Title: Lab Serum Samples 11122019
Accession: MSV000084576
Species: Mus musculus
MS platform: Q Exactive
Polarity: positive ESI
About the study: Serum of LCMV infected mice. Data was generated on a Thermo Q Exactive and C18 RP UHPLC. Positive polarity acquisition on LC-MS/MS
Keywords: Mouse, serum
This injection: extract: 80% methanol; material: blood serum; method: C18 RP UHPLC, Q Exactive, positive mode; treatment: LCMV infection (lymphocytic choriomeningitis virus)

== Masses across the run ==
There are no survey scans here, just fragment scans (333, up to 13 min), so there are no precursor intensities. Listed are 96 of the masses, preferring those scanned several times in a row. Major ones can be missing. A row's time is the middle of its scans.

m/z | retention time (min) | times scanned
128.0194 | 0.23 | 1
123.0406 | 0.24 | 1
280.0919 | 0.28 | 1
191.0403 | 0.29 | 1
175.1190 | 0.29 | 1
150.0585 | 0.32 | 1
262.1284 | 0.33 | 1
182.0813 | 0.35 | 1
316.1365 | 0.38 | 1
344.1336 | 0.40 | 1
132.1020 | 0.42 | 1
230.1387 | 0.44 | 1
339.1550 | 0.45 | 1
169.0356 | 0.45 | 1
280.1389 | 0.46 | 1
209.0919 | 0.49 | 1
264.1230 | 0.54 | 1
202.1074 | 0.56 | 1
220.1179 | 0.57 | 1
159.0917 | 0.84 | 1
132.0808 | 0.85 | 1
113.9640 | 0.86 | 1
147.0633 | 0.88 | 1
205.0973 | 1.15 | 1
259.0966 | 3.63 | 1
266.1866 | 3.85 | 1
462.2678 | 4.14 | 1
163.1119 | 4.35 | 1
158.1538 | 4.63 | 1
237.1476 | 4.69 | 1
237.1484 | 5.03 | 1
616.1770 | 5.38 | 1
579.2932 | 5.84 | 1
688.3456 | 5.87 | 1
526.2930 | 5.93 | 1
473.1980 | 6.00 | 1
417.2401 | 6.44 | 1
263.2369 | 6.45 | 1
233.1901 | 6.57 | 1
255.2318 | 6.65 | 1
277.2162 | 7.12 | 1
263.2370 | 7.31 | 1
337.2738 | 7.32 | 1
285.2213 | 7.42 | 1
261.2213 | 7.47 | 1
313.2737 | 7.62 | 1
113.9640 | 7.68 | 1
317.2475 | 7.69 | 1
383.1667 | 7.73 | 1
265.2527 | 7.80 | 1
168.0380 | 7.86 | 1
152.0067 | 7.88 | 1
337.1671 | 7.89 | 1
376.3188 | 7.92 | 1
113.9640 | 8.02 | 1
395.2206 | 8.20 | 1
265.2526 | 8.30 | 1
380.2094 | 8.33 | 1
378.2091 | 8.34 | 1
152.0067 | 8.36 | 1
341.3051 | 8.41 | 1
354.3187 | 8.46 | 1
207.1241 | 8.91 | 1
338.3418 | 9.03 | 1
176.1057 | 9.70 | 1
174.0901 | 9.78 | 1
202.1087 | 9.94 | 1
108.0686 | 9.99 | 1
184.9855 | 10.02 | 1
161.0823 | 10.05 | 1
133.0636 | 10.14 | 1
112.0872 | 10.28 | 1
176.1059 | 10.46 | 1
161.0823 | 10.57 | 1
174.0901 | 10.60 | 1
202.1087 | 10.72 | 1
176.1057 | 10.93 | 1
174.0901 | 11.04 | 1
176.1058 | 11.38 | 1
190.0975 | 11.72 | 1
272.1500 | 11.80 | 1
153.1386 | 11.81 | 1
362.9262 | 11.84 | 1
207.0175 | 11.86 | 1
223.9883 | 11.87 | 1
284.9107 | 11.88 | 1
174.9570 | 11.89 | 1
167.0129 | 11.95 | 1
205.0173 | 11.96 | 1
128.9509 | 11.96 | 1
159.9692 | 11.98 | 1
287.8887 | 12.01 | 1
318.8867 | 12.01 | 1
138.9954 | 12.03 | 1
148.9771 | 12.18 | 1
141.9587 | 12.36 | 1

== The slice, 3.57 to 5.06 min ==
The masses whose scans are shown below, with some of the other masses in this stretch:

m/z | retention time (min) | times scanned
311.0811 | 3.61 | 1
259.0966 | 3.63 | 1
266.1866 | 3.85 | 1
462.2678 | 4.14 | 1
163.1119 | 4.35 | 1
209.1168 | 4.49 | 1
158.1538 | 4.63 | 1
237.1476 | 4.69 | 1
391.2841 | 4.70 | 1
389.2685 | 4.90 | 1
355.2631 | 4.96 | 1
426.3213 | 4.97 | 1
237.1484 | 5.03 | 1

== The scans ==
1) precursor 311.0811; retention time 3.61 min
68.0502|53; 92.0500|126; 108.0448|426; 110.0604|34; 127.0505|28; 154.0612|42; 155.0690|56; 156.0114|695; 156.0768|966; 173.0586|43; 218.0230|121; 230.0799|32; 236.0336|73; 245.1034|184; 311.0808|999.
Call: [M+H]+ of Sulfadimethoxine (C12H14N4O4S); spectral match. COc1cc(NS(=O)(=O)c2ccc(N)cc2)nc(OC)n1 The isomer Sulfadoxine (COc1ncnc(NS(=O)(=O)c2ccc(N)cc2)c1OC) fits about as well.
Fragment ions:
- 92.0500 C6H6N+
- 108.0448 C6H6NO+
- 110.0604 C6H8NO+
- 127.0505 C5H7N2O2+
- 154.0612 C6H8N3O2+
- 156.0114 C6H6NO2S+
- 156.0768 C6H10N3O2+
- 218.0230 C6H8N3O4S+
- 245.1034 C12H13N4O2+
- 311.0808 precursor

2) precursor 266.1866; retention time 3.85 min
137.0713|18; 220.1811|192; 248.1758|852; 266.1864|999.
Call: Ion formula C14H24N3O2+; adduct and structure open.
Fragment ions:
- 220.1811 C13H22N3+
- 248.1758 C14H22N3O+
- 266.1864 precursor

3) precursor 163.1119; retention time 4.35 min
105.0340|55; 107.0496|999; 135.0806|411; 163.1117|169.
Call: Ion formula C11H15O+; adduct and structure open.
Fragment ions:
- 105.0340 C7H5O+
- 107.0496 C7H7O+
- 135.0806 C9H11O+
- 163.1117 precursor
Possible structures for C11H16O2 [M+H-H2O]+ (probability):
- 1-(4-ethoxyphenyl)propan-1-ol, CCOc1ccc(C(O)CC)cc1, p=0.18
- something else, p=0.82

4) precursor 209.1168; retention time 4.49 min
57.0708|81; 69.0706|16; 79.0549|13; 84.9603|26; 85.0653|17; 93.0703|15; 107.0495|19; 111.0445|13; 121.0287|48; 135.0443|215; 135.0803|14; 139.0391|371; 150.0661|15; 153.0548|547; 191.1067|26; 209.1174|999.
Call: Ion formula C12H17O3+; adduct and structure open.
Fragment ions:
- 57.0708 C4H9+
- 121.0287 C7H5O2+
- 135.0443 C8H7O2+
- 139.0391 C7H7O3+
- 153.0548 C8H9O3+
- 191.1067 C12H15O2+
- 209.1174 precursor
Possible structures for C12H16O3 [M+H]+ (probability):
- 1-(2,4-dihydroxyphenyl)-3-methylpentan-1-one, CCC(C)CC(=O)c1ccc(O)cc1O, p=0.17
- 1-(2,4-dihydroxyphenyl)-3,3-dimethylbutan-1-one, CC(C)(C)CC(=O)c1ccc(O)cc1O, p=0.03
- something else, p=0.80

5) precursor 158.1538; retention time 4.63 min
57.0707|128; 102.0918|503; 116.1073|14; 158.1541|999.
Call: Ion C9H20NO+, likely [M+H]+ of C9H19NO; structure open.
Fragment ions:
- 57.0707 C4H9+
- 102.0918 C5H12NO+
- 158.1541 precursor

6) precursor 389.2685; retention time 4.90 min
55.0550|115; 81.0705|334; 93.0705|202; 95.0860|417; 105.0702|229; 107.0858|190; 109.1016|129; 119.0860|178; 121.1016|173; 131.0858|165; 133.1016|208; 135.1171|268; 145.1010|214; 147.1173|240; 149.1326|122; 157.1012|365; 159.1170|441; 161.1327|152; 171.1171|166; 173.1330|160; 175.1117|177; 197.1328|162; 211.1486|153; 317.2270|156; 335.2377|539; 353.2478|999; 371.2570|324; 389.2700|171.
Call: Ion formula C24H37O4+; adduct and structure open.
Fragment ions:
- 55.0550 C4H7+
- 81.0705 C6H9+
- 93.0705 C7H9+
- 95.0860 C7H11+
- 105.0702 C8H9+
- 107.0858 C8H11+
- 109.1016 C8H13+
- 119.0860 C9H11+
- 121.1016 C9H13+
- 131.0858 C10H11+
- 133.1016 C10H13+
- 135.1171 C10H15+
- 145.1010 C11H13+
- 147.1173 C11H15+
- 149.1326 C11H17+
- 157.1012 C12H13+
- 159.1170 C12H15+
- 161.1327 C12H17+
- 171.1171 C13H15+
- 173.1330 C13H17+
- 175.1117 C12H15O+
- 197.1328 C15H17+
- 211.1486 C16H19+
- 317.2270 C24H29+
- 335.2377 C24H31O+
- 353.2478 C24H33O2+
- 389.2700 precursor

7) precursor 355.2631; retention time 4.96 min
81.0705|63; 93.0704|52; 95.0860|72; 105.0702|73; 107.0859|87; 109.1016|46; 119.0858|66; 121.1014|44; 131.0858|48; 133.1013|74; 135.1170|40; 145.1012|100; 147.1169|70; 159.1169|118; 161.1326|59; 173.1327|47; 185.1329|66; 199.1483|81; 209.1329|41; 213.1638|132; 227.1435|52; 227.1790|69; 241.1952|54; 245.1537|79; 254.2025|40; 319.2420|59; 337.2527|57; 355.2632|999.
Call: Ion formula C24H35O2+; adduct and structure open. Likely class: Steroids and steroid derivatives.
Fragment ions:
- 81.0705 C6H9+
- 93.0704 C7H9+
- 95.0860 C7H11+
- 105.0702 C8H9+
- 107.0859 C8H11+
- 109.1016 C8H13+
- 119.0858 C9H11+
- 121.1014 C9H13+
- 131.0858 C10H11+
- 133.1013 C10H13+
- 135.1170 C10H15+
- 145.1012 C11H13+
- 147.1169 C11H15+
- 159.1169 C12H15+
- 161.1326 C12H17+
- 173.1327 C13H17+
- 185.1329 C14H17+
- 199.1483 C15H19+
- 209.1329 C16H17+
- 213.1638 C16H21+
- 227.1435 C16H19O+
- 241.1952 C18H25+
- 245.1537 C16H21O2+
- 355.2632 precursor
Possible structures for C24H38O4 [M+H-2H2O]+ (probability):
- Apocholic acid, CC(CCC(=O)O)C1CCC2=C3CCC4CC(O)CCC4(C)C3CC(O)C21C, p=0.33
- CC(CCC(=O)O)C1CCC2C3C(O)CC4CCC=CC4(C)C3CC(O)C12C, p=0.11
- something else, p=0.56

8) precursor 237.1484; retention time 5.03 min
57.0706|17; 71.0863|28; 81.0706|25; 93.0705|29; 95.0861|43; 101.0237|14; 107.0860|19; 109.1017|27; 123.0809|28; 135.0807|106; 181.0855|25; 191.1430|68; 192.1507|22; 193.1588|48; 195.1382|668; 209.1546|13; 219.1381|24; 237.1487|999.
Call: Ion formula C14H21O3+; adduct and structure open.
Fragment ions:
- 71.0863 C5H11+
- 93.0705 C7H9+
- 95.0861 C7H11+
- 109.1017 C8H13+
- 123.0809 C8H11O+
- 135.0807 C9H11O+
- 191.1430 C13H19O+
- 193.1588 C13H21O+
- 195.1382 C12H19O2+
- 237.1487 precursor

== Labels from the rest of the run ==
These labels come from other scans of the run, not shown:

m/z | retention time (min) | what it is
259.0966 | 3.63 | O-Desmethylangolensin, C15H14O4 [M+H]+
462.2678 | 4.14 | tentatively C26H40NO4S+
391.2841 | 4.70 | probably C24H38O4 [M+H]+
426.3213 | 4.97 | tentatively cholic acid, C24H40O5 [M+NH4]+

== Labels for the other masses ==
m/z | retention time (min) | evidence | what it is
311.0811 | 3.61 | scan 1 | putatively Sulfadimethoxine or an isomer, C12H14N4O4S [M+H]+, often an added standard
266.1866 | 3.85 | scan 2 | C14H24N3O2+
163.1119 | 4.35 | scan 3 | C11H15O+
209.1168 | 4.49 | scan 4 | C12H17O3+
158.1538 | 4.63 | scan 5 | probably C9H19NO [M+H]+
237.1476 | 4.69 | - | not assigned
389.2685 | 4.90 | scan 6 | C24H37O4+
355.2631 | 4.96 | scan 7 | C24H35O2+
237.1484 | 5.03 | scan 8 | C14H21O3+